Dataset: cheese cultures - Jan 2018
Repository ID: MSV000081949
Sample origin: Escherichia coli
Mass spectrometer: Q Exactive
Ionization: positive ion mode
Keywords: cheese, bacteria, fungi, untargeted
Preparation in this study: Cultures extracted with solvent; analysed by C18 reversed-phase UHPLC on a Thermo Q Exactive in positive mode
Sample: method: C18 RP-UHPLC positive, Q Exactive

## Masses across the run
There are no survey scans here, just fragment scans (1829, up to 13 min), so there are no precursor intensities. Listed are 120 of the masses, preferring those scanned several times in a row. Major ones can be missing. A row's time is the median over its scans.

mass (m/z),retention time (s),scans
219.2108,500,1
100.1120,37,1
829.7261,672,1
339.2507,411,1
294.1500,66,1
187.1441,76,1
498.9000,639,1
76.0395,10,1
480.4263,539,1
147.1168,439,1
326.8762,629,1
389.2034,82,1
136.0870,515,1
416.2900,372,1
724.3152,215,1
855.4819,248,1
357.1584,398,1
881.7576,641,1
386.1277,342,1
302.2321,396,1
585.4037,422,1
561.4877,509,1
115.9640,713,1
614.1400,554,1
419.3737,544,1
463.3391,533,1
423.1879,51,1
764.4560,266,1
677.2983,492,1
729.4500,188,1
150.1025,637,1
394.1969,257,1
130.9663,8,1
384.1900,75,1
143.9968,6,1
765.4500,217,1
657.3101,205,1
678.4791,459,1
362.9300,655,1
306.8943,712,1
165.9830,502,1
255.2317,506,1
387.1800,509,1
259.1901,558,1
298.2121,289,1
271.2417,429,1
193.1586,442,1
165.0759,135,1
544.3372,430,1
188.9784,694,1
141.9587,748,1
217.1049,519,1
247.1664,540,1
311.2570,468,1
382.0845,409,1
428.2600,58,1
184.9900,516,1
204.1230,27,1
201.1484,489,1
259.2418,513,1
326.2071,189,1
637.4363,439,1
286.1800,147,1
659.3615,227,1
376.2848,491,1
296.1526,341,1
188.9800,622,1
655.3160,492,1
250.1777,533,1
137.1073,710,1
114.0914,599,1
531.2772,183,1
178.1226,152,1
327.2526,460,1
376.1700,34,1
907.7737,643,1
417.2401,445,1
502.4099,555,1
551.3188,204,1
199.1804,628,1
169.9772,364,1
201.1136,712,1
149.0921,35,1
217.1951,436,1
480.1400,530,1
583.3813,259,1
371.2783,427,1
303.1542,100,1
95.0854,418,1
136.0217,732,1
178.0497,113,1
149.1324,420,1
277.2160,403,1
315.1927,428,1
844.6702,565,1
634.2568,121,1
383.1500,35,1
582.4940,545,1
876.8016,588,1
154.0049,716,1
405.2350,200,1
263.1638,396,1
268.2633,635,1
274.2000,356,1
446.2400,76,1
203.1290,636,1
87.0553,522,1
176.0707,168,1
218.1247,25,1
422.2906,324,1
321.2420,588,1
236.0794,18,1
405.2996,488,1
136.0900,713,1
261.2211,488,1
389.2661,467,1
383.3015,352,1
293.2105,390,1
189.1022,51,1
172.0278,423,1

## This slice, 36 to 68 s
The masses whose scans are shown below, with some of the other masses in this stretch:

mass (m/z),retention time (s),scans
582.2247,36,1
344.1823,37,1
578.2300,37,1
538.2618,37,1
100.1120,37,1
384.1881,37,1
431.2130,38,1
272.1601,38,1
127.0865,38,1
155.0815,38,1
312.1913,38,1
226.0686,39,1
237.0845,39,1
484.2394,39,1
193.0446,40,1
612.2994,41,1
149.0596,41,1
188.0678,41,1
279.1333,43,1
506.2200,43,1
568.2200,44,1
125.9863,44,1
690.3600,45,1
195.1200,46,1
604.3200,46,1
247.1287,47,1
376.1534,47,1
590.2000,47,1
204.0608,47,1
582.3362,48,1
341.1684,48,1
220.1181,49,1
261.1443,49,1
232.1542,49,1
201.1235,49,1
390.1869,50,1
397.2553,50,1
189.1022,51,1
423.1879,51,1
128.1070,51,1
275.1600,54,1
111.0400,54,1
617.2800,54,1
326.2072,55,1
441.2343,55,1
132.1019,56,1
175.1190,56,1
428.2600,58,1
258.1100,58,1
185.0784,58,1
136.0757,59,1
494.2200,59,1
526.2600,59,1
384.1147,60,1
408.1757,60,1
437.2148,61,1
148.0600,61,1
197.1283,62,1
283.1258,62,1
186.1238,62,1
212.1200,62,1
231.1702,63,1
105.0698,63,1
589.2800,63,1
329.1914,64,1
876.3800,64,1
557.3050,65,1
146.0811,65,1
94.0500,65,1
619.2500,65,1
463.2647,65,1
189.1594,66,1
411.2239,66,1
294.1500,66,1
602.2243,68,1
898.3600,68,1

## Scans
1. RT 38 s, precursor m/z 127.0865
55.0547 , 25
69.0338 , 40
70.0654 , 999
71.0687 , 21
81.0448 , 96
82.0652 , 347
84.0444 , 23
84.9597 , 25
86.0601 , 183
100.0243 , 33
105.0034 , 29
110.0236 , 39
The ion is C6H11N2O+. Possibly formed in the source. (p = 1.00).
Assigned peaks:
69.0338: C4H5O+
70.0654: C4H8N+
81.0448: C4H5N2+
82.0652: C5H8N+
86.0601: C4H8NO+

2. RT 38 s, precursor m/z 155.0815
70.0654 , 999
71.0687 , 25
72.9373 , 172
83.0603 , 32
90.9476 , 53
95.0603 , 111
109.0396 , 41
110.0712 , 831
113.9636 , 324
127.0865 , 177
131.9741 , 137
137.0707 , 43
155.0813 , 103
Tentatively Cyclo-prolylglycine, O=C1NCC(=O)N2CCCC12 or a related isomer (C7H10N2O2, [M+H]+).

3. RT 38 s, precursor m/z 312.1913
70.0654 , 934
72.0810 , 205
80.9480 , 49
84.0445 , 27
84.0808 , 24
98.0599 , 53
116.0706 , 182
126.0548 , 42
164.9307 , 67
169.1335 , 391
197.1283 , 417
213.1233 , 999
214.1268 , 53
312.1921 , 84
[M+H]+, C15H25N3O4, CC(C)C(N)C(=O)N1CCCC1C(=O)N1CCCC1C(=O)O, Val-pro-pro [level 2].
Assigned peaks:
70.0654: C4H8N+ pyrrolinium (proline/pyrrolidine immonium)
72.0810: C4H10N+ valine immonium
116.0706: C5H10NO2+ (*N1CCCC1C(=O)O)
169.1335: C9H17N2O+ (*C1CCCN1C(=O)C(N)C(C)C)
197.1283: C10H17N2O2+ (*C(=O)C1CCCN1C(=O)C(N)C(C)C)
213.1233: C10H17N2O3+ (*N1CCCC1C(=O)N1CCCC1C(=O)O)
312.1921: C15H26N3O4+ (precursor)

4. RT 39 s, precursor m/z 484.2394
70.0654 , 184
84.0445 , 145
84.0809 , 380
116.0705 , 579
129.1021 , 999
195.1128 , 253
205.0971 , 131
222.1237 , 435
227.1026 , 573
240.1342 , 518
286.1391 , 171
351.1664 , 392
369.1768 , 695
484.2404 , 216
C21H34N5O8+; most likely C21H33N5O8 as [M+H]+. No structure assigned. (p = 0.86).
Assigned peaks:
70.0654: C4H8N+
84.0445: C4H6NO+
84.0809: C5H10N+
116.0705: C5H10NO2+
129.1021: C6H13N2O+
195.1128: C10H15N2O2+
205.0971: C11H13N2O2+
222.1237: C11H16N3O2+
227.1026: C10H15N2O4+
240.1342: C11H18N3O3+
286.1391: C12H20N3O5+
351.1664: C16H23N4O5+
369.1768: C16H25N4O6+
484.2404: C21H34N5O8+ (precursor)
Chance of each structure:
NCCCCC(NC(=O)C1CCC(=O)N1)C(=O)NC(CCC(=O)O)C(=O)N1CCCC1C(=O)O as [M+H]+ (in silico), p=7%
NCCCCC(NC(=O)C(N)CCC(=O)O)C(=O)NC(CCC(=O)O)C(=O)N1CCCC1C(=O)O as [M+H-H2O]+ (in silico), p=5%
other, p=88%

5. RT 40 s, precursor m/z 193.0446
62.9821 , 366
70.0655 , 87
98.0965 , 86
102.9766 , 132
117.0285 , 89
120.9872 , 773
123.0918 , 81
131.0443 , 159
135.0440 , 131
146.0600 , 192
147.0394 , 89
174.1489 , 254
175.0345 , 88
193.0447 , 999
Losses from the precursor: H2O to 175.0345, CH2O2 to 147.0394.

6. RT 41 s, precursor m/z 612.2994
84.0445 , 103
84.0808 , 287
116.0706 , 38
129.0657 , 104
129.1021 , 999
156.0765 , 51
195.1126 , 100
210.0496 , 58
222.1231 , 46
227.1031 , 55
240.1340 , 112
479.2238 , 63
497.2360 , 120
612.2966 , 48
By mass alone: 156.0765 C6H10N3O2+, 129.1021 C6H13N2O+, 129.0657 C5H9N2O2+, 84.0808 C5H10N+, 84.0445 C4H6NO+. Often a marker: 84.0808 (lysine or pipecolate immonium); isomers are possible.

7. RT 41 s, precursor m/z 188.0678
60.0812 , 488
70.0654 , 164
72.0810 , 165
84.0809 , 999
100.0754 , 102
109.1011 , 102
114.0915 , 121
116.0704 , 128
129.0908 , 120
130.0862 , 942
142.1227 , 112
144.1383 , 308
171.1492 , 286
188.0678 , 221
By mass alone: 116.0704 C5H10NO2+, 100.0754 C5H10NO+, 84.0809 C5H10N+, 70.0654 C4H8N+, 60.0812 C3H10N+. Often a marker: 84.0809 (lysine or pipecolate immonium), 70.0654 (proline immonium); isomers are possible.

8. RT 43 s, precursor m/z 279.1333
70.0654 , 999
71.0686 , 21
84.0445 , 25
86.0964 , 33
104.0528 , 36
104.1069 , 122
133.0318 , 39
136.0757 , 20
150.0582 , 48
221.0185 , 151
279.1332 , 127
Likely prolyltyrosine, O=C(O)C(Cc1ccc(O)cc1)NC(=O)C1CCCN1 or a close isomer (C14H18N2O4, [M+H]+). (p = 0.77). Likely class: Carboxylic acids and derivatives.
Assigned peaks:
70.0654: C4H8N+
104.1069: C5H14NO+
279.1332: C14H19N2O4+ (precursor)

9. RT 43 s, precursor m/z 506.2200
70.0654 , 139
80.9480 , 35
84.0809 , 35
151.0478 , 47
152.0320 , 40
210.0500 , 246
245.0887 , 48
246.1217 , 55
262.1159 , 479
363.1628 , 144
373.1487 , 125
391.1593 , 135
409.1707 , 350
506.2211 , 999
Elutes with scan 4, and together they fit one molecule, C21H33N5O8, as [M+H]+ there and [M+Na]+ here. Going by this scan only: By mass alone: 84.0809 C5H10N+, 70.0654 C4H8N+. Often a marker: 70.0654 (proline immonium); isomers are possible.

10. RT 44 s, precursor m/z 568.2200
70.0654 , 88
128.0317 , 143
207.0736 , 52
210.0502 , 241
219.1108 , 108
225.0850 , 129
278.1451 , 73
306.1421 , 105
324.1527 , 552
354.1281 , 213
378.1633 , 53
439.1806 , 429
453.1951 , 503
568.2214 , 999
C22H35N5NaO11+; most likely C22H35N5O11 as [M+Na]+. No structure assigned. (p = 0.87). Likely class: Polypeptides.
Assigned peaks:
70.0654: C4H8N+
128.0317: C3H7NNaO3+
207.0736: C8H12N2NaO3+
210.0502: C8H8N3O4+
219.1108: C10H16N2NaO2+
225.0850: C8H14N2NaO4+
278.1451: C9H20N5O5+
439.1806: C17H28N4NaO8+
453.1951: C18H30N4NaO8+
568.2214: C22H35N5NaO11+ (precursor)
Chance of each structure for C22H35N5O11 [M+Na]+:
CC(C)C(NC(=O)C(N)CC(=O)O)C(=O)N1CCCC1C(=O)NC(CO)C(=O)NC(CCC(=O)O)C(=O)O (in silico), p=12%
other, p=88%

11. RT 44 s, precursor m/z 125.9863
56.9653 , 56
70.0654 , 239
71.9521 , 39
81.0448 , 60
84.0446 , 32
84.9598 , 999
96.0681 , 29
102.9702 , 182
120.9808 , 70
Likely calcium adduct ion: CaC3H4NO2+. (p = 0.65)

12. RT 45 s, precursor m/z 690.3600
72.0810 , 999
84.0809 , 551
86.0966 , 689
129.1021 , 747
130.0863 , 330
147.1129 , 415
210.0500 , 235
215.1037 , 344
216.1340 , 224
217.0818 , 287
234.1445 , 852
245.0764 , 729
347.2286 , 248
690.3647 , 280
By mass alone: 147.1129 C6H15N2O2+, 130.0863 C6H12NO2+, 129.1021 C6H13N2O+, 86.0966 C5H12N+, 84.0809 C5H10N+, 72.0810 C4H10N+. Often a marker: 86.0966 (leucine or isoleucine immonium), 84.0809 (lysine or pipecolate immonium); isomers are possible.

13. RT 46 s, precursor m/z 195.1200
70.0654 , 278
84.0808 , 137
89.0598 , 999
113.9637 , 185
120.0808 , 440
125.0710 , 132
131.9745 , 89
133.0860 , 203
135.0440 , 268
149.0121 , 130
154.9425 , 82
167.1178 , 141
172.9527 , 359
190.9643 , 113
By mass alone: 84.0808 C5H10N+, 70.0654 C4H8N+. Often a marker: 70.0654 (proline immonium); isomers are possible.

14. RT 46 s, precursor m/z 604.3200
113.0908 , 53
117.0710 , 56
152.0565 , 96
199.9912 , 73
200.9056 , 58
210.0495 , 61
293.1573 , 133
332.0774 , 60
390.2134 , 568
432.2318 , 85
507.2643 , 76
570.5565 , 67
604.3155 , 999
C25H43N9NaO7+; most likely C25H43N9O7 as [M+Na]+. No structure assigned. Another ion of the same compound would help confirm this. (p = 0.79).
Assigned peaks:
152.0565: C5H6N5O+
199.9912: C3H3N3NaO6+
210.0495: C7H5N7Na+
390.2134: C19H28N5O4+
507.2643: C20H36N8NaO6+
604.3155: C25H43N9NaO7+ (precursor)

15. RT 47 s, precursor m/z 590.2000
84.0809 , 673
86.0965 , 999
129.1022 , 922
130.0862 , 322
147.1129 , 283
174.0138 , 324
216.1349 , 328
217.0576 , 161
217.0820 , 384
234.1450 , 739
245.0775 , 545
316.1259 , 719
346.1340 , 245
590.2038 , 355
Comes out with scan 10, and the two masses fit one molecule, C22H35N5O11, as [M+Na]+ there and [M+2Na-H]+ here. From this scan alone: By mass alone: 147.1129 C6H15N2O2+, 130.0862 C6H12NO2+, 129.1022 C6H13N2O+, 86.0965 C5H12N+, 84.0809 C5H10N+. Often a marker: 86.0965 (leucine or isoleucine immonium), 84.0809 (lysine or pipecolate immonium); isomers are possible.

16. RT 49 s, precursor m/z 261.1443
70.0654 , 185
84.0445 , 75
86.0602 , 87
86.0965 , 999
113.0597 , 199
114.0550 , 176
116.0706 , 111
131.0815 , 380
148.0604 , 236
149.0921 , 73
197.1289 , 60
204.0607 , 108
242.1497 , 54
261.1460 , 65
Tentatively Leu-Glu, CC(C)CC(N)C(=O)NC(CCC(=O)O)C(=O)O or a related isomer (C11H20N2O5, [M+H]+). (p = 0.60). Likely class: Carboxylic acids and derivatives.
Assigned peaks:
70.0654: C4H8N+
84.0445: C4H6NO+
86.0602: C4H8NO+
86.0965: C5H12N+
113.0597: C6H9O2+
114.0550: C5H8NO2+
116.0706: C5H10NO2+
131.0815: C5H11N2O2+
148.0604: C5H10NO4+
149.0921: C5H13N2O3+
197.1289: C10H17N2O2+
261.1460: C11H21N2O5+ (precursor)
Chance of each structure for C11H20N2O5 [M+H]+:
Leu-Glu, CC(C)CC(N)C(=O)NC(CCC(=O)O)C(=O)O, p=12%
Isoleucylglutamate, CCC(C)C(N)C(=O)NC(CCC(=O)O)C(=O)O, p=4%
other, p=84%

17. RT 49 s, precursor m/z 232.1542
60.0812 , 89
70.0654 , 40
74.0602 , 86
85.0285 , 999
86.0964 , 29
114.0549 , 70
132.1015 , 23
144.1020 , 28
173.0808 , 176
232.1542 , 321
acylcarnitine; CAR 4:0; C11H21NO4; [M+H]+.
Assigned peaks:
60.0812: C3H10N+
70.0654: C4H8N+
74.0602: C3H8NO+
85.0285: C4H5O2+
114.0549: C5H8NO2+
173.0808: C8H13O4+
232.1542: C11H22NO4+ (precursor)

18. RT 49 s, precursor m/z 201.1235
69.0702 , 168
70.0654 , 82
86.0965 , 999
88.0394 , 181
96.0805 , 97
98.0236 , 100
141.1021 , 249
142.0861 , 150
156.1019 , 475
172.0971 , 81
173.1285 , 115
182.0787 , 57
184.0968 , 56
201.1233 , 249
The ion is C9H17N2O3+. (p = 0.98).
Assigned peaks:
69.0702: C5H9+
70.0654: C4H8N+
86.0965: C5H12N+
88.0394: C3H6NO2+
96.0805: C6H10N+
98.0236: C4H4NO2+
141.1021: C7H13N2O+
142.0861: C7H12NO2+
156.1019: C8H14NO2+
172.0971: C8H14NO3+
173.1285: C8H17N2O2+
184.0968: C9H14NO3+
201.1233: C9H17N2O3+ (precursor)

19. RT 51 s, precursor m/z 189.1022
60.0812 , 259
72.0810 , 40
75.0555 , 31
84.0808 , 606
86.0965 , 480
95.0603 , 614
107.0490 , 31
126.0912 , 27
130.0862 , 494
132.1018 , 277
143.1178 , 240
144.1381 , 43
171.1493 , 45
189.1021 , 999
C11H13N2O+; most likely C11H12N2O as [M+H]+. No structure assigned.

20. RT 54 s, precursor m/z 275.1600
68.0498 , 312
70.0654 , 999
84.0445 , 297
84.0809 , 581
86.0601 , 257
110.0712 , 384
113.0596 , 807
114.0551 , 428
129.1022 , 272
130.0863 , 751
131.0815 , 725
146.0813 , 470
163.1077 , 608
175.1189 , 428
C12H23N2O5+; most likely C12H22N2O5 as [M+H]+. No structure assigned. (p = 0.94). Likely class: Carboxylic acids and derivatives.
Assigned peaks:
68.0498: C4H6N+
70.0654: C4H8N+
84.0445: C4H6NO+
84.0809: C5H10N+
86.0601: C4H8NO+
113.0596: C6H9O2+
114.0551: C5H8NO2+
129.1022: C6H13N2O+
130.0863: C6H12NO2+
131.0815: C5H11N2O2+
146.0813: C6H12NO3+
163.1077: C6H15N2O3+
Chance of each structure for C12H22N2O5 [M+H]+:
COC(=O)C(N)CCCN(O)C(=O)C=C(C)CCO (in silico), p=19%
other, p=81%

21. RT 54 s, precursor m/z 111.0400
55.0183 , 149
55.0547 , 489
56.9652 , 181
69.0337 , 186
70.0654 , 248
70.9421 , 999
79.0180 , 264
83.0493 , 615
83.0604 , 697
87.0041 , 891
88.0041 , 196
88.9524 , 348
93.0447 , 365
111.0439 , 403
Unknown.

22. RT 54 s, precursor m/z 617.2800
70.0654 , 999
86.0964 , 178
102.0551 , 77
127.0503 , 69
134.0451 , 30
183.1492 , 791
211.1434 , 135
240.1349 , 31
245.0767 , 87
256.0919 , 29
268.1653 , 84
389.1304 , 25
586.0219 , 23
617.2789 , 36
By mass alone: 127.0503 C5H7N2O2+, 102.0551 C4H8NO2+, 86.0964 C5H12N+, 70.0654 C4H8N+. Often a marker: 86.0964 (leucine or isoleucine immonium), 70.0654 (proline immonium); isomers are possible.

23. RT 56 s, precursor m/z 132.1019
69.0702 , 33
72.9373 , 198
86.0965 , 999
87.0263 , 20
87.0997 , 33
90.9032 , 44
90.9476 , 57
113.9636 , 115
C6H14NO2+; most likely C6H13NO2 as [M+H]+. No structure assigned. (p = 0.97). Likely class: Carboxylic acids and derivatives.
Assigned peaks:
86.0965: C5H12N+
Chance of each structure for C6H13NO2 [M+H]+:
Isoleucine, CCC(C)C(N)C(=O)O, p=30%
Leucine, CC(C)CC(N)C(=O)O, p=6%
other, p=64%

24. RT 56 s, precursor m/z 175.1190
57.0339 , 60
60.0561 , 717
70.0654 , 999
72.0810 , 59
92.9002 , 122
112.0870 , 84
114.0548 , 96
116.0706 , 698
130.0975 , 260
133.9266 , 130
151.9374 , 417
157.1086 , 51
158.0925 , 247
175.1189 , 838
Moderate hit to Arginine, N=C(N)NCCCC(N)C(=O)O; C6H14N4O2 as [M+H]+. The formula is firmer than the structure.
Assigned peaks:
70.0654: C4H8N+
72.0810: C4H10N+
112.0870: C5H10N3+
116.0706: C5H10NO2+
130.0975: C5H12N3O+
157.1086: C6H13N4O+
158.0925: C6H12N3O2+
175.1189: C6H15N4O2+ (precursor)

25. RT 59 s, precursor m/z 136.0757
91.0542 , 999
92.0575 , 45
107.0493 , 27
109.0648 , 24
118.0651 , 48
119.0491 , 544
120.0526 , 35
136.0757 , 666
The ion is C8H10NO+. (p = 1.00).
Assigned peaks:
91.0542: C7H7+
118.0651: C8H8N+
119.0491: C8H7O+
136.0757: C8H10NO+ (precursor)

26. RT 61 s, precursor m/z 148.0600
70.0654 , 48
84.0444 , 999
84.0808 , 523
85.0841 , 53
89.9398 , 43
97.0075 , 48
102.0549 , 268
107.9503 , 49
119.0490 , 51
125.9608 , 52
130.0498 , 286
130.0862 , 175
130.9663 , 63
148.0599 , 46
Tentative: glutamic acid (C5H9NO4, [M+H]+), NC(CCC(=O)O)C(=O)O, or a close isomer.
Assigned peaks:
84.0444: C4H6NO+
102.0549: C4H8NO2+
130.0498: C5H8NO3+
148.0599: C5H10NO4+ (precursor)

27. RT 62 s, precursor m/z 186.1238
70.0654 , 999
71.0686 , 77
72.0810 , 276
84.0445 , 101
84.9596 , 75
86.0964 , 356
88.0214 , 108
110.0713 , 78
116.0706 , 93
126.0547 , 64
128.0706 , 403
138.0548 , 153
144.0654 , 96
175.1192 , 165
Ion formula probably C8H16N3O2+. (p = 0.69).
Assigned peaks:
70.0654: C4H8N+
72.0810: C4H10N+
84.0445: C4H6NO+
86.0964: C5H12N+
110.0713: C5H8N3+
116.0706: C5H10NO2+
126.0547: C6H8NO2+
128.0706: C6H10NO2+

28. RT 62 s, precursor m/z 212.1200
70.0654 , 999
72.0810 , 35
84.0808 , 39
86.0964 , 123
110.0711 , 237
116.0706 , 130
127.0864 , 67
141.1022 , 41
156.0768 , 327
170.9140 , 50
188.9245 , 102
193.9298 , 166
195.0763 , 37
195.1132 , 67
By mass alone: 110.0711 C5H8N3+, 86.0964 C5H12N+, 70.0654 C4H8N+. Often a marker: 110.0711 (histidine immonium), 70.0654 (proline immonium); isomers are possible.

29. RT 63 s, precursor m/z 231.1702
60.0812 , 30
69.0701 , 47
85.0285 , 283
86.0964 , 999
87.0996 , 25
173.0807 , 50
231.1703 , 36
C11H23N2O3+; most likely C11H22N2O3 as [M+H]+. No structure assigned. (p = 0.95). Likely class: Carboxylic acids and derivatives.
Assigned peaks:
69.0701: C5H9+
85.0285: C4H5O2+
86.0964: C5H12N+
231.1703: C11H23N2O3+ (precursor)
Chance of each structure for C11H22N2O3 [M+H]+:
H-Ile-Val-OH, CCC(C)C(N)C(=O)NC(C(=O)O)C(C)C, p=11%
Leucylvaline, CC(C)CC(N)C(=O)NC(C(=O)O)C(C)C, p=5%
other, p=84%

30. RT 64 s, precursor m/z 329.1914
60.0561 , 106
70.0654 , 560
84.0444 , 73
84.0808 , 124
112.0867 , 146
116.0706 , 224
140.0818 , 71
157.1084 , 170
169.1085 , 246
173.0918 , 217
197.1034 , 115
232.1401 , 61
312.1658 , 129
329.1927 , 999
Tentatively Arg-Gly-Pro, NC(N)=NCCCC(N)C(=O)NCC(=O)N1CCCC1C(=O)O or a related isomer (C13H24N6O4, [M+H]+). (p = 0.63).
Assigned peaks:
70.0654: C4H8N+
84.0444: C4H6NO+
84.0808: C5H10N+
112.0867: C5H10N3+
116.0706: C5H10NO2+
140.0818: C6H10N3O+
157.1084: C6H13N4O+
169.1085: C7H13N4O+
173.0918: C7H13N2O3+
197.1034: C8H13N4O2+
232.1401: C8H18N5O3+
312.1658: C13H22N5O4+
329.1927: C13H25N6O4+ (precursor)

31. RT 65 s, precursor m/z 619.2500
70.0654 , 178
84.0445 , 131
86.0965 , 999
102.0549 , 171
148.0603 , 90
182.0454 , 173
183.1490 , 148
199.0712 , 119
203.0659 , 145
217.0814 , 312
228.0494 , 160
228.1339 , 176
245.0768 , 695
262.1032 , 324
By mass alone: 102.0549 C4H8NO2+, 86.0965 C5H12N+, 84.0445 C4H6NO+, 70.0654 C4H8N+. Often a marker: 86.0965 (leucine or isoleucine immonium), 70.0654 (proline immonium); isomers are possible.

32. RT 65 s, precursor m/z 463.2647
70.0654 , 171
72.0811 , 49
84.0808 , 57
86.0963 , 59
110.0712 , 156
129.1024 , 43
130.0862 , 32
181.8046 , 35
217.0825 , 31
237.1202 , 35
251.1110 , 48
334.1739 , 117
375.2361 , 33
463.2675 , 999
By mass alone: 130.0862 C6H12NO2+, 129.1024 C6H13N2O+, 110.0712 C5H8N3+, 86.0963 C5H12N+, 84.0808 C5H10N+, 72.0811 C4H10N+, 70.0654 C4H8N+. Often a marker: 110.0712 (histidine immonium), 86.0963 (leucine or isoleucine immonium), 84.0808 (lysine or pipecolate immonium); isomers are possible.

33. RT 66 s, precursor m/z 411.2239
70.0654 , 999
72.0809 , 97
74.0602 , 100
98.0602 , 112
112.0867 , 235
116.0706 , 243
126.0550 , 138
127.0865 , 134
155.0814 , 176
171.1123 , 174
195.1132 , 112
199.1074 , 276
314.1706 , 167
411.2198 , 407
Tentatively CC(O)C(NC(=O)C1CCCN1C(=O)C1CCCN1)C(=O)N1CCCC1C(=O)O or a related isomer (C19H30N4O6, [M+H]+). (p = 0.59). Likely class: Polypeptides.
Assigned peaks:
70.0654: C4H8N+
72.0809: C4H10N+
74.0602: C3H8NO+
98.0602: C5H8NO+
112.0867: C5H10N3+
116.0706: C5H10NO2+
126.0550: C6H8NO2+
127.0865: C6H11N2O+
155.0814: C7H11N2O2+
171.1123: C8H15N2O2+
195.1132: C10H15N2O2+
199.1074: C9H15N2O3+
314.1706: C14H24N3O5+
411.2198: C19H31N4O6+ (precursor)

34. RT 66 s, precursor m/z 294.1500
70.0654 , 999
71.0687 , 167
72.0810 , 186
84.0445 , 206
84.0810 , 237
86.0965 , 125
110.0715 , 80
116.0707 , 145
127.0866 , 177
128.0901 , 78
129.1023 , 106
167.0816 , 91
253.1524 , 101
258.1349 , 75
By mass alone: 129.1023 C6H13N2O+, 127.0866 C6H11N2O+, 116.0707 C5H10NO2+, 110.0715 C5H8N3+, 86.0965 C5H12N+, 84.0810 C5H10N+, 84.0445 C4H6NO+, 72.0810 C4H10N+, 70.0654 C4H8N+. Often a marker: 84.0810 (lysine or pipecolate immonium), 84.0445 (glutamate or glutamine fragment), 70.0654 (proline immonium); isomers are possible.

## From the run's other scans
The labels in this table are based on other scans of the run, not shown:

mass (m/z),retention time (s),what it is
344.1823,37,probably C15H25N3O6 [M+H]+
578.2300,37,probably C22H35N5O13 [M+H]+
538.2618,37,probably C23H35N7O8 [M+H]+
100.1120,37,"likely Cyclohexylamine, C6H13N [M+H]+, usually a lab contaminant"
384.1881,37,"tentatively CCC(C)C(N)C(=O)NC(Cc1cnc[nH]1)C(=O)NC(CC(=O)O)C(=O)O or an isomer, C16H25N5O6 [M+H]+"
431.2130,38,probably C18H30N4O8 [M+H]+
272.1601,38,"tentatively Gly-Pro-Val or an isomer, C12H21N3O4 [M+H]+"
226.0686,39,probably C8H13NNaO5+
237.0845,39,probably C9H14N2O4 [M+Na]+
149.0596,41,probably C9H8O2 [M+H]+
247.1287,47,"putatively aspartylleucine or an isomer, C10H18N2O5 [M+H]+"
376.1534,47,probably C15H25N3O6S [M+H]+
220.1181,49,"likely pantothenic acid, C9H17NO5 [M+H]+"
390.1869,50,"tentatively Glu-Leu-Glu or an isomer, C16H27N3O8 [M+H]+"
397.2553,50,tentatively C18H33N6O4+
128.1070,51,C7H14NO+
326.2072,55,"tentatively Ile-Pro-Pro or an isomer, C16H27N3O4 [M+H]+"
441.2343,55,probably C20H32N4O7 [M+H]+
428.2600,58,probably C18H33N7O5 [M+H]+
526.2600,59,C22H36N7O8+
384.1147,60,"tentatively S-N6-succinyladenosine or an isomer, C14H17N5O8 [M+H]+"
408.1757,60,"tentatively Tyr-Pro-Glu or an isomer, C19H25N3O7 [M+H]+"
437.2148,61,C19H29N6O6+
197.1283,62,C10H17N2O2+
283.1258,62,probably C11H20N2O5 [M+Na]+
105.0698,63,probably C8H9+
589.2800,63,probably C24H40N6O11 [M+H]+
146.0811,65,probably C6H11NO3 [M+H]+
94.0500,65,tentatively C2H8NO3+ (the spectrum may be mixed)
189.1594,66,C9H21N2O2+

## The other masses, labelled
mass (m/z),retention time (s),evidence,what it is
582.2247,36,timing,probably [M+2Na-H]+ of the molecule that gives 538.2618 (C23H35N7O8)
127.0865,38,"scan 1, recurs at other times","C6H11N2O+ (perhaps background, or a peak's tail)"
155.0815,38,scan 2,"tentatively Cyclo-prolylglycine or an isomer, C7H10N2O2 [M+H]+"
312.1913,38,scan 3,"putatively Val-pro-pro, C15H25N3O4 [M+H]+"
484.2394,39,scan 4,probably C21H33N5O8 [M+H]+
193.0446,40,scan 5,not assigned
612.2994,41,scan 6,not assigned
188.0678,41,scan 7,not assigned
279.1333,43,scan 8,"likely prolyltyrosine or an isomer, C14H18N2O4 [M+H]+"
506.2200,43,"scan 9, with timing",probably [M+Na]+ of the molecule that gives 484.2394 (C21H33N5O8)
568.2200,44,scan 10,probably C22H35N5O11 [M+Na]+
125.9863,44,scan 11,probably a calcium adduct ion
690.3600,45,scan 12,not assigned
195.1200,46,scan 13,not assigned
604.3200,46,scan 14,probably C25H43N9O7 [M+Na]+
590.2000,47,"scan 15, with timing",probably [M+2Na-H]+ of the molecule that gives 568.2200 (C22H35N5O11)
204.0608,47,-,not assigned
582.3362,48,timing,probably [M+H]+ of the molecule that gives 604.3200 (C25H43N9O7)
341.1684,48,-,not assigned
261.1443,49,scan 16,"tentatively Leu-Glu or an isomer, C11H20N2O5 [M+H]+"
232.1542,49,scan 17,"CAR 4:0, C11H21NO4 [M+H]+"
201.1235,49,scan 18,C9H17N2O3+
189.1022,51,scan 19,probably C11H12N2O [M+H]+
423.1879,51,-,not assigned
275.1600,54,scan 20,probably C12H22N2O5 [M+H]+
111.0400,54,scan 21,not assigned
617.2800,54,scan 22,not assigned
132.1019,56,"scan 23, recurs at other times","probably C6H13NO2 [M+H]+ (perhaps background, or a peak's tail)"
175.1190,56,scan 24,"tentatively Arginine or an isomer, C6H14N4O2 [M+H]+"
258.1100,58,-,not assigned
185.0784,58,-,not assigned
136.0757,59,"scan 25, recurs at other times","C8H10NO+ (perhaps background, or a peak's tail)"
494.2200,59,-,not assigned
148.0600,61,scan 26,"tentatively glutamic acid or an isomer, C5H9NO4 [M+H]+"
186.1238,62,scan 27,tentatively C8H16N3O2+
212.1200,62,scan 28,not assigned
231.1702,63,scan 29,probably C11H22N2O3 [M+H]+
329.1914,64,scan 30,"tentatively Arg-Gly-Pro or an isomer, C13H24N6O4 [M+H]+"
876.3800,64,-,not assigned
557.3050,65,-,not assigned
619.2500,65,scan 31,not assigned
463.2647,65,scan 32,not assigned
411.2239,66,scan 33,"tentatively CC(O)C(NC(=O)C1CCCN1C(=O)C1CCCN1)C(=O)N1CCCC1C(=O)O or an isomer, C19H30N4O6 [M+H]+"
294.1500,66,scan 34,not assigned
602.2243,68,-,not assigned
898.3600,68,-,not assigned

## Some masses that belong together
- At 37 s, 2 masses probably come from one molecule, C23H35N7O8: 538.2618 [M+H]+ and 582.2247 [M+2Na-H]+.
- At 39 s, 2 masses probably come from one molecule, C21H33N5O8: 484.2394 [M+H]+ and 506.2200 [M+Na]+.
- At 44 s, 2 masses probably come from one molecule, C22H35N5O11: 568.2200 [M+Na]+ and 590.2000 [M+2Na-H]+.
- At 46 s, 2 masses probably come from one molecule, C25H43N9O7: 604.3200 [M+Na]+ and 582.3362 [M+H]+.